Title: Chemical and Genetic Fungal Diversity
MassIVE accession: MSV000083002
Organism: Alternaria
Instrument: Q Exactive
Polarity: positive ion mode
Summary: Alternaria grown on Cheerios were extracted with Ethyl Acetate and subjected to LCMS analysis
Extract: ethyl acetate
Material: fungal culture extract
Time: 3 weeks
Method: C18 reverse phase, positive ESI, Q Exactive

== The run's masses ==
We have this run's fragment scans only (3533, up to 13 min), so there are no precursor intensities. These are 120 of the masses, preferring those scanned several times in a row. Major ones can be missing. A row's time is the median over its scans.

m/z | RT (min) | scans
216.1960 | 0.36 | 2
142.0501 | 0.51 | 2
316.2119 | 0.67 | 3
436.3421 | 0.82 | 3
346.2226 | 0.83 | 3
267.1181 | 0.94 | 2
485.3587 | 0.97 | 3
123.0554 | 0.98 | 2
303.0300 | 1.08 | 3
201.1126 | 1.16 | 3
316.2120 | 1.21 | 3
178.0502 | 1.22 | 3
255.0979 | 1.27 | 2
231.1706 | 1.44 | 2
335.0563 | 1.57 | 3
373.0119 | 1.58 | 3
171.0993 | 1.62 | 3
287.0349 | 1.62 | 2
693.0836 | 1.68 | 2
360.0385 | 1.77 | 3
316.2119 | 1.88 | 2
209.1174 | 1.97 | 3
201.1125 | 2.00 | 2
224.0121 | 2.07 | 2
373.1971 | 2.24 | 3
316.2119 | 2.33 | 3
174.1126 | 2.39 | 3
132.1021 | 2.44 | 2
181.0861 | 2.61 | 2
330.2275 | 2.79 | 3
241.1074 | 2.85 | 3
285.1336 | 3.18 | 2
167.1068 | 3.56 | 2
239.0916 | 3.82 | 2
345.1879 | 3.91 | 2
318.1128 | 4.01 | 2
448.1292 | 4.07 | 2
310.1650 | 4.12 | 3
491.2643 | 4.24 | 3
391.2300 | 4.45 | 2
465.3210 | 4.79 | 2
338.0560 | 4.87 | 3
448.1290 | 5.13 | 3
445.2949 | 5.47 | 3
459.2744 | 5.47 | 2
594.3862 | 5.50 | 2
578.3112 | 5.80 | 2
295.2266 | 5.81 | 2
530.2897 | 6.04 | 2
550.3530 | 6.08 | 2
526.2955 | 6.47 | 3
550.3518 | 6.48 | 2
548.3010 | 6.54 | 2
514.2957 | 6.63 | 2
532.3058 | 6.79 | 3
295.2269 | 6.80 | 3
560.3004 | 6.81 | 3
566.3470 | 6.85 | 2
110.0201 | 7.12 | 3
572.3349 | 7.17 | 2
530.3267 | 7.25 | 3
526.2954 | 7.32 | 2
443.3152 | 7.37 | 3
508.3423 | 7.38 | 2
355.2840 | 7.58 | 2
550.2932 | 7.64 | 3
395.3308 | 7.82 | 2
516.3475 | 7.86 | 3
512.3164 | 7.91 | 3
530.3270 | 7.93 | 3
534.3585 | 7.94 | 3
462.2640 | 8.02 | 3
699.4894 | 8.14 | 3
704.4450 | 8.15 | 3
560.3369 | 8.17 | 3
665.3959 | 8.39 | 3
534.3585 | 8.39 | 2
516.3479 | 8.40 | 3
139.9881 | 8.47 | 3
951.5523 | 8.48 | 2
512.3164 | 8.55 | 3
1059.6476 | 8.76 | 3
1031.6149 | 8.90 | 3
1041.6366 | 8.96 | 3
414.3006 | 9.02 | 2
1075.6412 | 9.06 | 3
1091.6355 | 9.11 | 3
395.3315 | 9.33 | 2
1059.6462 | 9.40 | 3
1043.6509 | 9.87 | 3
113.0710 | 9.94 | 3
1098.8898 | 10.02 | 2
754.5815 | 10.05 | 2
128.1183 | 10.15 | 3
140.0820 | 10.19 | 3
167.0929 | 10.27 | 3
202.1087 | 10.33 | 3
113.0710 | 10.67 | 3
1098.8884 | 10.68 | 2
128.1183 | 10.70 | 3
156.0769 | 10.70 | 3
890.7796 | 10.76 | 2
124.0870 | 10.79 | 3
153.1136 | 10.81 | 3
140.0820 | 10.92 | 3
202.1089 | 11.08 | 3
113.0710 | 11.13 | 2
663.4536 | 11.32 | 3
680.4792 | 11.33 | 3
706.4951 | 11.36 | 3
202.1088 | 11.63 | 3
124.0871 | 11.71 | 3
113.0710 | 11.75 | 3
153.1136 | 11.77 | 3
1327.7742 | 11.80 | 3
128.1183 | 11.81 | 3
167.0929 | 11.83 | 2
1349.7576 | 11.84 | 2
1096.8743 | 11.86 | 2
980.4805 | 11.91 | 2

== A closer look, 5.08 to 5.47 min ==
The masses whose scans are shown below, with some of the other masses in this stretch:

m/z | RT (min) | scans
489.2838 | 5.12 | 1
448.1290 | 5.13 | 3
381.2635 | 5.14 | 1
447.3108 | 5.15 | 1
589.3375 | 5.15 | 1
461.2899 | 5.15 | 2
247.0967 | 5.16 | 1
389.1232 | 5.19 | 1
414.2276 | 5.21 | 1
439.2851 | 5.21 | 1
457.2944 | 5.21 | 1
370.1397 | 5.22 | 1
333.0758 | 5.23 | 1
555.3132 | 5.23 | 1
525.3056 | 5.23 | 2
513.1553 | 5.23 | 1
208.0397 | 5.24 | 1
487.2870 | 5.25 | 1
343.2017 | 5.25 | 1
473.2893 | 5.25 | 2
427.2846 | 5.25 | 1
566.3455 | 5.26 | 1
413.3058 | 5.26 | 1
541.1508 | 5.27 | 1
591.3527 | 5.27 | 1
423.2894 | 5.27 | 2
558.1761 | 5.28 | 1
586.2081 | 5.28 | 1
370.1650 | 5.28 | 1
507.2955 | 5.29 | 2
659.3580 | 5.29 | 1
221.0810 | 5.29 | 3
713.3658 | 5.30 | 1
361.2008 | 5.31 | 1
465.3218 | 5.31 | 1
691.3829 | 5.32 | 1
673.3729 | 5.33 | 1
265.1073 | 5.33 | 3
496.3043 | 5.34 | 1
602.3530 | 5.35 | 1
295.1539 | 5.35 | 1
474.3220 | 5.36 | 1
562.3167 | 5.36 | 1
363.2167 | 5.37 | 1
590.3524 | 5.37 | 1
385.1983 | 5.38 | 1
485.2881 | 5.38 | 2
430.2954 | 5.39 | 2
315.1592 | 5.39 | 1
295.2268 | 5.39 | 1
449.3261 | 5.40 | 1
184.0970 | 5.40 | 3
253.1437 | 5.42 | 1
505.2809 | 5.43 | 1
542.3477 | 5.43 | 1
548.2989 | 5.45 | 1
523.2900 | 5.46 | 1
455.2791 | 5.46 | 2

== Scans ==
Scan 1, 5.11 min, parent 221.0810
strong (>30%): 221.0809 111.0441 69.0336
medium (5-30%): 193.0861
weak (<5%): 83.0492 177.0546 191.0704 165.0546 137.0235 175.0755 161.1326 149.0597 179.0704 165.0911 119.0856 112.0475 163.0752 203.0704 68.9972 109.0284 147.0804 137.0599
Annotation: The ion is C12H13O4+.
Assigned peaks: 69.0336 = C4H5O+; 83.0492 = C5H7O+; 111.0441 = C6H7O2+; 137.0235 = C7H5O3+ (loss of C5H8O); 165.0546 = C9H9O3+ (loss of C3H4O); 175.0755 = C11H11O2+ (loss of CH2O2); 177.0546 = C10H9O3+ (loss of C2H4O); 191.0704 = C11H11O3+ (loss of CH2O); 193.0861 = C11H13O3+ (loss of CO); 221.0809 = C12H13O4+ precursor

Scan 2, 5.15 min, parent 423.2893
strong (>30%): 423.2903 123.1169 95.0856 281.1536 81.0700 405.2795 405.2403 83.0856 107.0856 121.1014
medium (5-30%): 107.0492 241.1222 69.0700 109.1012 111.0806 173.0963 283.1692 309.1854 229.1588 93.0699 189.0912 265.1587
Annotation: Tentative composition C28H39O3+.
Assigned peaks: 69.0700 = C5H9+; 81.0700 = C6H9+; 83.0856 = C6H11+; 93.0699 = C7H9+; 95.0856 = C7H11+; 107.0492 = C7H7O+; 107.0856 = C8H11+; 109.1012 = C8H13+; 111.0806 = C7H11O+; 123.1169 = C9H15+; 173.0963 = C12H13O+; 189.0912 = C12H13O2+; 229.1588 = C16H21O+; 241.1222 = C16H17O2+; 265.1587 = C19H21O+; 281.1536 = C19H21O2+; 283.1692 = C19H23O2+; 309.1854 = C21H25O2+; 405.2795 = C28H37O2+ (loss of H2O); 423.2903 = C28H39O3+ precursor

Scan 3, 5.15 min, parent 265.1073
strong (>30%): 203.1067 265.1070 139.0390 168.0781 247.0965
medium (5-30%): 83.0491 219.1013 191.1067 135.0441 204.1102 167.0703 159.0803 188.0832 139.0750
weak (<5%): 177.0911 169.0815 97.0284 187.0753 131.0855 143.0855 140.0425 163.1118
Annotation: The ion is C14H17O5+.
Assigned peaks: 83.0491 = C5H7O+; 97.0284 = C5H5O2+; 135.0441 = C8H7O2+; 139.0390 = C7H7O3+; 139.0750 = C8H11O2+; 159.0803 = C11H11O+; 167.0703 = C9H11O3+ (loss of C5H6O2); 168.0781 = C9H12O3+•; 177.0911 = C11H13O2+ (loss of C3H4O3); 191.1067 = C12H15O2+ (loss of C2H2O3); 203.1067 = C13H15O2+ (loss of CH2O3); 219.1013 = C13H15O3+ (loss of CH2O2); 247.0965 = C14H15O4+ (loss of H2O); 265.1070 = C14H17O5+ precursor

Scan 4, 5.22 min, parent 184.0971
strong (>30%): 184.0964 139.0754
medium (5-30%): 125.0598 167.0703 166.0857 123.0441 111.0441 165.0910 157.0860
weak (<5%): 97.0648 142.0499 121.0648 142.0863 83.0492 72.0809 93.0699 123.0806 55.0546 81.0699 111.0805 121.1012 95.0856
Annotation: C9H14NO3+; most likely C9H13NO3 as [M+H]+. No structure assigned.
Assigned peaks: 55.0546 = C4H7+; 72.0809 = C4H10N+; 81.0699 = C6H9+; 83.0492 = C5H7O+; 93.0699 = C7H9+ (loss of C2H5NO3); 95.0856 = C7H11+ (loss of C2H3NO3); 97.0648 = C6H9O+ (loss of C3H5NO2); 111.0441 = C6H7O2+ (loss of C3H7NO); 111.0805 = C7H11O+ (loss of C2H3NO2); 121.0648 = C8H9O+ (loss of CH5NO2); 123.0441 = C7H7O2+ (loss of C2H7NO); 123.0806 = C8H11O+ (loss of CH3NO2); 125.0598 = C7H9O2+ (loss of C2H5NO); 139.0754 = C8H11O2+ (loss of CH3NO); 142.0499 = C6H8NO3+ (loss of C3H6); 142.0863 = C7H12NO2+ (loss of C2H2O); 157.0860 = C8H13O3+ (loss of HCN); 166.0857 = C9H12NO2+ (loss of H2O); 167.0703 = C9H11O3+ (loss of NH3); 184.0964 = C9H14NO3+ precursor
Candidates for C9H13NO3 [M+H]+, with the chance of each: 20% 3-Aipta, CC(=O)C1=C(O)C(C(C)C)NC1=O; 80% not listed

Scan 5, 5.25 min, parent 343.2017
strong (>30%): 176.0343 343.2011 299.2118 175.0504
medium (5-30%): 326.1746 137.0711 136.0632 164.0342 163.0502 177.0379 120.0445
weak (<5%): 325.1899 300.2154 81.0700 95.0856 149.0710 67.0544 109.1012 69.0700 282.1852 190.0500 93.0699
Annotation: C20H27N2O3+; most likely C20H26N2O3 as [M+H]+. No structure assigned.
Assigned peaks: 81.0700 = C6H9+; 120.0445 = C7H6NO+; 137.0711 = C7H9N2O+; 163.0502 = C8H7N2O2+; 164.0342 = C8H6NO3+; 175.0504 = C9H7N2O2+; 176.0343 = C9H6NO3+; 299.2118 = C19H27N2O+ (loss of CO2); 326.1746 = C20H24NO3+ (loss of NH3); 343.2011 = C20H27N2O3+ precursor

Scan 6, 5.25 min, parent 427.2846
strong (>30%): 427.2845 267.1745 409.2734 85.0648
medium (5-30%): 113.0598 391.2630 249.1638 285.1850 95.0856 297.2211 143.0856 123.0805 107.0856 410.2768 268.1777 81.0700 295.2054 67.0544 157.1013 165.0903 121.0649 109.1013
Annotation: The ion is C27H39O4+. Likely class: Steroids and steroid derivatives.
Assigned peaks: 67.0544 = C5H7+; 81.0700 = C6H9+; 85.0648 = C5H9O+; 95.0856 = C7H11+; 107.0856 = C8H11+; 109.1013 = C8H13+; 113.0598 = C6H9O2+; 121.0649 = C8H9O+; 123.0805 = C8H11O+; 143.0856 = C11H11+; 157.1013 = C12H13+; 165.0903 = C10H13O2+; 249.1638 = C19H21+; 267.1745 = C19H23O+; 285.1850 = C19H25O2+; 295.2054 = C21H27O+; 297.2211 = C21H29O+; 391.2630 = C27H35O2+ (loss of 2 H2O); 409.2734 = C27H37O3+ (loss of H2O); 427.2845 = C27H39O4+ precursor

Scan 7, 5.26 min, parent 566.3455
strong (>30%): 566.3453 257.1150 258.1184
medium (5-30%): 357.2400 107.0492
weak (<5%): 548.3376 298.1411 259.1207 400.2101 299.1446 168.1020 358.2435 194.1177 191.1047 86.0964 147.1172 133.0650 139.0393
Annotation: Best formula C27H52NO9P as [M+H]+; not identified further.
Assigned peaks: 107.0492 = C7H7O+; 257.1150 = C9H22O6P+; 298.1411 = C11H25NO6P+; 357.2400 = C16H38O6P+; 400.2101 = C16H35NO8P+; 566.3453 = C27H53NO9P+ precursor

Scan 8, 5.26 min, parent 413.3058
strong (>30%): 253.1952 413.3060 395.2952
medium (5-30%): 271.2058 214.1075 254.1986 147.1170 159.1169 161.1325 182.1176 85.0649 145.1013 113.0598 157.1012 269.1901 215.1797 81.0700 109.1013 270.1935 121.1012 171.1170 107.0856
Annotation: The ion is C27H41O3+. Likely class: Steroids and steroid derivatives.
Assigned peaks: 81.0700 = C6H9+; 85.0649 = C5H9O+; 107.0856 = C8H11+; 109.1013 = C8H13+; 113.0598 = C6H9O2+; 145.1013 = C11H13+; 147.1170 = C11H15+; 157.1012 = C12H13+; 159.1169 = C12H15+; 161.1325 = C12H17+; 171.1170 = C13H15+; 215.1797 = C16H23+; 253.1952 = C19H25+; 269.1901 = C19H25O+; 271.2058 = C19H27O+; 395.2952 = C27H39O2+ (loss of H2O); 413.3060 = C27H41O3+ precursor

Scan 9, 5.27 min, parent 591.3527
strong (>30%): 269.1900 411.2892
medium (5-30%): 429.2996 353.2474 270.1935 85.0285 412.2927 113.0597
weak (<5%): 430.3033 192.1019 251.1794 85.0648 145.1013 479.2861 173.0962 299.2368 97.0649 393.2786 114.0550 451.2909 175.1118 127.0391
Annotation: C33H51O9+; most likely C33H50O9 as [M+H]+. No structure assigned. Likely class: Steroids and steroid derivatives.
Assigned peaks: 85.0285 = C4H5O2+; 113.0597 = C6H9O2+; 269.1900 = C19H25O+; 353.2474 = C24H33O2+; 411.2892 = C27H39O3+; 429.2996 = C27H41O4+

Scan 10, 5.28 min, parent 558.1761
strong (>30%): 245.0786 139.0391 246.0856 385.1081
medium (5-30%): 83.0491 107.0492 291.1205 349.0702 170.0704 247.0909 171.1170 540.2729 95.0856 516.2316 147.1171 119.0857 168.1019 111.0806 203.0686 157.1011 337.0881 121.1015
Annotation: Low-mass fragments fit 171.1170 C13H15+, 157.1011 C12H13+, 147.1171 C11H15+, 139.0391 C7H7O3+, 119.0857 C9H11+, 111.0806 C7H11O+, 107.0492 C7H7O+, 95.0856 C7H11+, 83.0491 C5H7O+. Formula: undetermined. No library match.

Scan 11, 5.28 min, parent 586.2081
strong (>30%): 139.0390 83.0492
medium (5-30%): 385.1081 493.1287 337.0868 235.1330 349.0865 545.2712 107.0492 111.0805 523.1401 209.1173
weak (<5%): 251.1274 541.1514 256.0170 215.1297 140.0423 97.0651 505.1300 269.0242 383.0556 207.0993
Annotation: Low-mass fragments fit 139.0390 C7H7O3+, 111.0805 C7H11O+, 107.0492 C7H7O+, 83.0492 C5H7O+. Formula candidates: C33H32NO9+ 0.48; C28H37NNaO9S+ 0.13. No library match.

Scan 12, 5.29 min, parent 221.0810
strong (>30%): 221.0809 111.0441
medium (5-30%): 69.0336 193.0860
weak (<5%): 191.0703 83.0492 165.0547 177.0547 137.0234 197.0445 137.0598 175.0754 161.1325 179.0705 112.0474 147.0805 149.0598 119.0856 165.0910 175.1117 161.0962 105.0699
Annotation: The ion is C12H13O4+.
Assigned peaks: 69.0336 = C4H5O+; 83.0492 = C5H7O+; 111.0441 = C6H7O2+; 137.0234 = C7H5O3+ (loss of C5H8O); 137.0598 = C8H9O2+ (loss of C4H4O2); 165.0547 = C9H9O3+ (loss of C3H4O); 175.0754 = C11H11O2+ (loss of CH2O2); 177.0547 = C10H9O3+ (loss of C2H4O); 191.0703 = C11H11O3+ (loss of CH2O); 193.0860 = C11H13O3+ (loss of CO); 221.0809 = C12H13O4+ precursor

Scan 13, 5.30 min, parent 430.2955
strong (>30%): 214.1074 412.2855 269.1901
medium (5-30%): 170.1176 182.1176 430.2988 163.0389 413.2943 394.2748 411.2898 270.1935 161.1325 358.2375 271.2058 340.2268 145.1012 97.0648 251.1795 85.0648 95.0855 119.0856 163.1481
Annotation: [M+H]+ of C26H39NO4; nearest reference CCC(C)c1c(O)c(C(=O)C2C3C(C)CC(C)CC3C=CC2C2(C)OC2C)c(O)n1C, or a close isomer.
Assigned peaks: 95.0855 = C7H11+; 97.0648 = C6H9O+; 119.0856 = C9H11+; 145.1012 = C11H13+; 161.1325 = C12H17+; 163.1481 = C12H19+; 170.1176 = C9H16NO2+; 182.1176 = C10H16NO2+; 214.1074 = C10H16NO4+; 340.2268 = C22H30NO2+ (loss of C4H10O2); 358.2375 = C22H32NO3+ (loss of C4H8O); 394.2748 = C26H36NO2+ (loss of 2 H2O); 412.2855 = C26H38NO3+ (loss of H2O); 430.2988 = C26H40NO4+ precursor

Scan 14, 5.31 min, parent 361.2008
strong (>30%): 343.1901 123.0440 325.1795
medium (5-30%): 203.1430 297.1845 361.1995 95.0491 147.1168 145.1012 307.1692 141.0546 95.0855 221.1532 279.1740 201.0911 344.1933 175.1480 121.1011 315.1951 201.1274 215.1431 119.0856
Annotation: The ion is C21H29O5+. Likely class: Prenol lipids.
Assigned peaks: 95.0491 = C6H7O+; 95.0855 = C7H11+; 119.0856 = C9H11+; 123.0440 = C7H7O2+; 141.0546 = C7H9O3+; 145.1012 = C11H13+; 147.1168 = C11H15+; 175.1480 = C13H19+; 201.0911 = C13H13O2+; 201.1274 = C14H17O+; 203.1430 = C14H19O+; 215.1431 = C15H19O+; 221.1532 = C14H21O2+; 279.1740 = C20H23O+; 297.1845 = C20H25O2+ (loss of CH2O2 + H2O); 307.1692 = C21H23O2+ (loss of 3 H2O); 315.1951 = C20H27O3+ (loss of CH2O2); 325.1795 = C21H25O3+ (loss of 2 H2O); 343.1901 = C21H27O4+ (loss of H2O); 361.1995 = C21H29O5+ precursor

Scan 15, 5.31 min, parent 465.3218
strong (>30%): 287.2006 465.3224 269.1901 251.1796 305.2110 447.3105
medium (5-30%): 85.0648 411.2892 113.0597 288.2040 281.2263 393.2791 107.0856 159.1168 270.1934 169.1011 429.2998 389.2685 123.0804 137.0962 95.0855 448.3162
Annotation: The ion is C27H45O6+.
Assigned peaks: 85.0648 = C5H9O+; 95.0855 = C7H11+; 107.0856 = C8H11+; 113.0597 = C6H9O2+; 123.0804 = C8H11O+; 137.0962 = C9H13O+; 159.1168 = C12H15+; 169.1011 = C13H13+; 251.1796 = C19H23+; 287.2006 = C19H27O2+; 305.2110 = C19H29O3+; 389.2685 = C24H37O4+ (loss of C3H8O2); 393.2791 = C27H37O2+; 411.2892 = C27H39O3+ (loss of 3 H2O); 429.2998 = C27H41O4+ (loss of 2 H2O); 447.3105 = C27H43O5+ (loss of H2O); 465.3224 = C27H45O6+ precursor

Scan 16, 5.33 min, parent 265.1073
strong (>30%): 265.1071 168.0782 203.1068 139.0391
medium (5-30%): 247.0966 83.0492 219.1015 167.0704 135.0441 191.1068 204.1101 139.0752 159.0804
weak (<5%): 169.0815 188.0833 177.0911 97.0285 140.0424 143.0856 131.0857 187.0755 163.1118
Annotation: The ion is C14H17O5+.
Assigned peaks: 83.0492 = C5H7O+; 97.0285 = C5H5O2+; 135.0441 = C8H7O2+; 139.0391 = C7H7O3+; 139.0752 = C8H11O2+; 159.0804 = C11H11O+; 167.0704 = C9H11O3+ (loss of C5H6O2); 168.0782 = C9H12O3+•; 177.0911 = C11H13O2+ (loss of C3H4O3); 191.1068 = C12H15O2+ (loss of C2H2O3); 203.1068 = C13H15O2+ (loss of CH2O3); 219.1015 = C13H15O3+ (loss of CH2O2); 247.0966 = C14H15O4+ (loss of H2O); 265.1071 = C14H17O5+ precursor

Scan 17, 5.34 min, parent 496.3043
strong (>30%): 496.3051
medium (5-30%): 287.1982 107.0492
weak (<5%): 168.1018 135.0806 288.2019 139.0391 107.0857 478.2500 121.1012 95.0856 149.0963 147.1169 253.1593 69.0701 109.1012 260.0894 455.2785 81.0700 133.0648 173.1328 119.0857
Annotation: The ion is C28H43NNaO5+. Another ion of the same compound would help confirm this.
Assigned peaks: 69.0701 = C5H9+; 81.0700 = C6H9+; 95.0856 = C7H11+; 107.0492 = C7H7O+; 107.0857 = C8H11+; 109.1012 = C8H13+; 119.0857 = C9H11+; 133.0648 = C9H9O+; 135.0806 = C9H11O+; 139.0391 = C7H7O3+; 147.1169 = C11H15+; 149.0963 = C10H13O+; 168.1018 = C9H14NO2+; 173.1328 = C13H17+; 253.1593 = C18H21O+; 260.0894 = C12H15NNaO4+; 287.1982 = C17H28NaO2+; 496.3051 = C28H43NNaO5+ precursor

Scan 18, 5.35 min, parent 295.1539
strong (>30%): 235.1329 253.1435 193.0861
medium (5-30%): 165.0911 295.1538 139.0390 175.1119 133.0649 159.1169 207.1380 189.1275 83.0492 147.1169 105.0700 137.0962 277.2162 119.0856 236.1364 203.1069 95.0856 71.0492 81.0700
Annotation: C16H23O5+; most likely C16H22O5 as [M+H]+. No structure assigned.
Assigned peaks: 71.0492 = C4H7O+; 81.0700 = C6H9+; 83.0492 = C5H7O+; 95.0856 = C7H11+; 105.0700 = C8H9+; 119.0856 = C9H11+; 133.0649 = C9H9O+; 137.0962 = C9H13O+; 139.0390 = C7H7O3+; 147.1169 = C11H15+; 159.1169 = C12H15+; 165.0911 = C10H13O2+; 175.1119 = C12H15O+; 189.1275 = C13H17O+; 193.0861 = C11H13O3+; 203.1069 = C13H15O2+ (loss of C3H8O3); 207.1380 = C13H19O2+ (loss of C3H4O3); 235.1329 = C14H19O3+ (loss of C2H4O2); 253.1435 = C14H21O4+ (loss of C2H2O); 295.1538 = C16H23O5+ precursor
Candidates for C16H22O5 [M+H]+, with the chance of each: 5% COc1cc(=O)oc(C=CC(C)CC(C)OC(C)=O)c1C (in silico); 5% CCC(C=C(C)c1cc(OC)c(C)c(=O)o1)COC(C)=O (in silico); 3% CC=C(C)C(OC(C)=O)C(C)c1cc(OC)c(C)c(=O)o1 (in silico); 87% not listed

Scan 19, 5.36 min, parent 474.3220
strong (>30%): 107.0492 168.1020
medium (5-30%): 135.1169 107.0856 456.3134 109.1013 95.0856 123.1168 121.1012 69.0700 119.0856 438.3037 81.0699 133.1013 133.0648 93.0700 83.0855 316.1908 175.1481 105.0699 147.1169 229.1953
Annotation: The ion is C28H44NO5+.
Assigned peaks: 69.0700 = C5H9+; 81.0699 = C6H9+; 83.0855 = C6H11+; 93.0700 = C7H9+; 95.0856 = C7H11+; 105.0699 = C8H9+; 107.0492 = C7H7O+; 107.0856 = C8H11+; 109.1013 = C8H13+; 119.0856 = C9H11+; 123.1168 = C9H15+; 133.0648 = C9H9O+; 133.1013 = C10H13+; 135.1169 = C10H15+; 147.1169 = C11H15+; 168.1020 = C9H14NO2+; 175.1481 = C13H19+; 229.1953 = C17H25+; 316.1908 = C19H26NO3+

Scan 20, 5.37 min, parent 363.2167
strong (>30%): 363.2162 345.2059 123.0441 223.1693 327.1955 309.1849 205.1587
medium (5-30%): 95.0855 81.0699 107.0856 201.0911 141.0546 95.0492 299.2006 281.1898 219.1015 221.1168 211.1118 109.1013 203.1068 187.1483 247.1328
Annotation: C21H31O5+; most likely C21H30O5 as [M+H]+. No structure assigned. Likely class: Prenol lipids.
Assigned peaks: 81.0699 = C6H9+; 95.0492 = C6H7O+; 95.0855 = C7H11+; 107.0856 = C8H11+; 109.1013 = C8H13+; 123.0441 = C7H7O2+; 141.0546 = C7H9O3+; 187.1483 = C14H19+; 201.0911 = C13H13O2+; 203.1068 = C13H15O2+; 205.1587 = C14H21O+; 219.1015 = C13H15O3+; 221.1168 = C13H17O3+; 223.1693 = C14H23O2+; 247.1328 = C15H19O3+; 281.1898 = C20H25O+; 299.2006 = C20H27O2+ (loss of CH2O2 + H2O); 309.1849 = C21H25O2+ (loss of 3 H2O); 327.1955 = C21H27O3+ (loss of 2 H2O); 345.2059 = C21H29O4+ (loss of H2O); 363.2162 = C21H31O5+ precursor
Candidates for C21H30O5 [M+H]+, with the chance of each: 8% Tricycloalternarene K, CC(CCCC(C)C1=CCC2(C)OC3=C(CC12)C(=O)CCC3O)C(=O)O; 4% CC(CCCC(C)C1=CCC2(C)OC3=C(CC12)C(=O)C(O)CC3)C(=O)O; 3% CC(C=O)=CCCC(C)C1=CCC(C)(O)C1CC1=C(O)CCC(O)C1=O; 85% not listed

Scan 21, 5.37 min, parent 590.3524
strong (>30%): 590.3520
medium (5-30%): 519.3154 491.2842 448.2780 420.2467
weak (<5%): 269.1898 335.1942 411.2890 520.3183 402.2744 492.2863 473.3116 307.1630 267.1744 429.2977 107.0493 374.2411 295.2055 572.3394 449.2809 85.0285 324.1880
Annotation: C28H49N5NaO7+; most likely C28H49N5O7 as [M+Na]+. No structure assigned. Likely class: Peptidomimetics.
Assigned peaks: 85.0285 = C4H5O2+; 107.0493 = C7H7O+; 267.1744 = C19H23O+; 269.1898 = C19H25O+; 295.2055 = C21H27O+; 307.1630 = C14H24N2NaO4+; 324.1880 = C11H26N5O6+; 335.1942 = C16H28N2NaO4+; 491.2842 = C23H40N4NaO6+ (loss of C5H9NO); 519.3154 = C25H44N4NaO6+ (loss of C3H5NO); 590.3520 = C28H49N5NaO7+ precursor

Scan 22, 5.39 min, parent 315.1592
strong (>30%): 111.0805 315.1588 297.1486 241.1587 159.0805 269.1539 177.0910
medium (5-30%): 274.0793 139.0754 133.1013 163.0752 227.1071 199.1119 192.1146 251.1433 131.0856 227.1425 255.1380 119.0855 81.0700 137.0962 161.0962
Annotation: The ion is C19H23O4+.
Assigned peaks: 81.0700 = C6H9+; 111.0805 = C7H11O+; 119.0855 = C9H11+; 131.0856 = C10H11+; 133.1013 = C10H13+; 137.0962 = C9H13O+; 139.0754 = C8H11O2+; 159.0805 = C11H11O+; 161.0962 = C11H13O+; 163.0752 = C10H11O2+; 177.0910 = C11H13O2+; 192.1146 = C12H16O2+•; 199.1119 = C14H15O+; 227.1071 = C15H15O2+ (loss of C4H8O2); 227.1425 = C16H19O+ (loss of C3H4O3); 241.1587 = C17H21O+ (loss of C2H2O3); 251.1433 = C18H19O+ (loss of CH2O2 + H2O); 255.1380 = C17H19O2+ (loss of C2H4O2); 269.1539 = C18H21O2+ (loss of CH2O2); 297.1486 = C19H21O3+ (loss of H2O); 315.1588 = C19H23O4+ precursor

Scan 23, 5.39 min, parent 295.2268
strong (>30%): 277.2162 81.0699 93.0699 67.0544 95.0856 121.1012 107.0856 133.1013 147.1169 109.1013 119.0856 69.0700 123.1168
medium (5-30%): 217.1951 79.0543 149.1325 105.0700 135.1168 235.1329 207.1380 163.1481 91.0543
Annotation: The ion is C18H31O3+.
Assigned peaks: 67.0544 = C5H7+; 69.0700 = C5H9+; 79.0543 = C6H7+; 81.0699 = C6H9+; 91.0543 = C7H7+; 93.0699 = C7H9+; 95.0856 = C7H11+; 105.0700 = C8H9+; 107.0856 = C8H11+; 109.1013 = C8H13+; 119.0856 = C9H11+; 123.1168 = C9H15+; 133.1013 = C10H13+; 135.1168 = C10H15+; 147.1169 = C11H15+; 149.1325 = C11H17+; 163.1481 = C12H19+; 207.1380 = C13H19O2+ (loss of C5H12O); 217.1951 = C16H25+ (loss of C2H6O3); 277.2162 = C18H29O2+ (loss of H2O)

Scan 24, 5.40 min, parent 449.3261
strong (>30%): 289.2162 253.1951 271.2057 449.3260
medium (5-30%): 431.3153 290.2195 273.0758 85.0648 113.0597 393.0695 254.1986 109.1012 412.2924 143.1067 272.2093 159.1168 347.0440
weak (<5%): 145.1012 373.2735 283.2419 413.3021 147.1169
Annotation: C27H45O5+; most likely C27H44O5 as [M+H]+. No structure assigned. Likely class: Steroids and steroid derivatives.
Assigned peaks: 85.0648 = C5H9O+; 109.1012 = C8H13+; 113.0597 = C6H9O2+; 143.1067 = C8H15O2+; 145.1012 = C11H13+; 147.1169 = C11H15+; 159.1168 = C12H15+; 271.2057 = C19H27O+; 283.2419 = C21H31+; 289.2162 = C19H29O2+; 373.2735 = C24H37O3+ (loss of C3H8O2); 431.3153 = C27H43O4+ (loss of H2O); 449.3260 = C27H45O5+ precursor

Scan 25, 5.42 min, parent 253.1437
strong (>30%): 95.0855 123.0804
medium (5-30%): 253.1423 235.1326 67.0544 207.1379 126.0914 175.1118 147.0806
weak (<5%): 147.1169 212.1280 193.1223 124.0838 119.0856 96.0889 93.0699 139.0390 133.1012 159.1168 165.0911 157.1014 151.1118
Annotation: The ion is C14H21O4+.
Assigned peaks: 67.0544 = C5H7+; 95.0855 = C7H11+; 123.0804 = C8H11O+; 147.0806 = C10H11O+; 147.1169 = C11H15+; 175.1118 = C12H15O+ (loss of C2H6O3); 193.1223 = C12H17O2+ (loss of C2H4O2); 207.1379 = C13H19O2+ (loss of CH2O2); 235.1326 = C14H19O3+ (loss of H2O); 253.1423 = C14H21O4+ precursor

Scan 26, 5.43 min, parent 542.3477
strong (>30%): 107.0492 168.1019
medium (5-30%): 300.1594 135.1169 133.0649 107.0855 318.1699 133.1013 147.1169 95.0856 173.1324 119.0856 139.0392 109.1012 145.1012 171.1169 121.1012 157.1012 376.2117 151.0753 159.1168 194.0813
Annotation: Tentative composition C32H48NO6+.
Assigned peaks: 95.0856 = C7H11+; 107.0492 = C7H7O+; 107.0855 = C8H11+; 109.1012 = C8H13+; 119.0856 = C9H11+; 133.0649 = C9H9O+; 133.1013 = C10H13+; 135.1169 = C10H15+; 139.0392 = C7H7O3+; 145.1012 = C11H13+; 147.1169 = C11H15+; 151.0753 = C9H11O2+; 157.1012 = C12H13+; 159.1168 = C12H15+; 168.1019 = C9H14NO2+; 171.1169 = C13H15+; 173.1324 = C13H17+; 194.0813 = C10H12NO3+; 300.1594 = C18H22NO3+; 318.1699 = C18H24NO4+; 376.2117 = C21H30NO5+

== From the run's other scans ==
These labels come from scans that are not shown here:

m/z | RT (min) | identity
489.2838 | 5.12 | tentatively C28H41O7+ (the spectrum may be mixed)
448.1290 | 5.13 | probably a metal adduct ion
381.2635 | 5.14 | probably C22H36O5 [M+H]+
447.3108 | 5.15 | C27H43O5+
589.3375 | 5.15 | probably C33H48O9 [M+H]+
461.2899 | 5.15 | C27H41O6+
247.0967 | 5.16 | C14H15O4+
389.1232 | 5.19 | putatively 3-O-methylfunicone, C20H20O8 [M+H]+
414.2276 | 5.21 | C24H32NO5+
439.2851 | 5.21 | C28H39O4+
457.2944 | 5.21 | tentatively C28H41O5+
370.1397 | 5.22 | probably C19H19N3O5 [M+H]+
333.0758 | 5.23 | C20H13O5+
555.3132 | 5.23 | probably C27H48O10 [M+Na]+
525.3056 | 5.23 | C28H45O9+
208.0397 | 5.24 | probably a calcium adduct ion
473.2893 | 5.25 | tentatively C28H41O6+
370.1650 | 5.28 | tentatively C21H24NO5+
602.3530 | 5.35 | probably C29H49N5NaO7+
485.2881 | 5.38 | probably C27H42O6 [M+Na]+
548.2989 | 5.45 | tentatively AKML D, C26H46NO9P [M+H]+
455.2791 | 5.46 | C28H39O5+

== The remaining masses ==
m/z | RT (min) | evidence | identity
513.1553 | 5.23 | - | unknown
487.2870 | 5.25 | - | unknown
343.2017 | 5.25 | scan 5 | probably C20H26N2O3 [M+H]+
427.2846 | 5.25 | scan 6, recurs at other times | C27H39O4+ (perhaps background, or a peak's tail)
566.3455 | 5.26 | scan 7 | probably C27H52NO9P [M+H]+
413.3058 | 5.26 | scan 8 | C27H41O3+
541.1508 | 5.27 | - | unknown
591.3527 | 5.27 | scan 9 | probably C33H50O9 [M+H]+
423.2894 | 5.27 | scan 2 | tentatively C28H39O3+
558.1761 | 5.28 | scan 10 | unknown
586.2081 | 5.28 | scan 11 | unknown
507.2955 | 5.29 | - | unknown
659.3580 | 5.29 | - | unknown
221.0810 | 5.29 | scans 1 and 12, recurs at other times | C12H13O4+ (perhaps background, or a peak's tail)
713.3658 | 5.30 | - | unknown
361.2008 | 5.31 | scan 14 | C21H29O5+
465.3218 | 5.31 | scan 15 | C27H45O6+
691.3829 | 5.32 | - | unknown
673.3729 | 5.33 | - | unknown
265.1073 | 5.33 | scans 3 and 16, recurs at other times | C14H17O5+ (perhaps background, or a peak's tail)
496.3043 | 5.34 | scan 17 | probably C28H43NNaO5+
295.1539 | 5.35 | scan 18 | probably C16H22O5 [M+H]+
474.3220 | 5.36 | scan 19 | C28H44NO5+
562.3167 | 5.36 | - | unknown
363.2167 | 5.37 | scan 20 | probably C21H30O5 [M+H]+
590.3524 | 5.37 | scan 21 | probably C28H49N5O7 [M+Na]+
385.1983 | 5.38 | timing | probably [M+Na]+ of the molecule that gives 363.2167 (C21H30O5)
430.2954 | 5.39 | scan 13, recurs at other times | tentatively CCC(C)c1c(O)c(C(=O)C2C3C(C)CC(C)CC3C=CC2C2(C)OC2C)c(O)n1C or an isomer, C26H39NO4 [M+H]+ (perhaps background, or a peak's tail)
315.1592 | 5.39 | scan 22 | C19H23O4+
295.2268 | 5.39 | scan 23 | C18H31O3+
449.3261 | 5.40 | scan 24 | probably C27H44O5 [M+H]+
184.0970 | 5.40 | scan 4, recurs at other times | probably C9H13NO3 [M+H]+ (perhaps background, or a peak's tail)
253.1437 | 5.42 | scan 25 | C14H21O4+
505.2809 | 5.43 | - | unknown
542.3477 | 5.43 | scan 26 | tentatively C32H48NO6+
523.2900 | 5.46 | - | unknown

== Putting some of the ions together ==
- At 5.37 min, 2 masses probably come from one molecule, C21H30O5: 363.2167 [M+H]+ and 385.1983 [M+Na]+.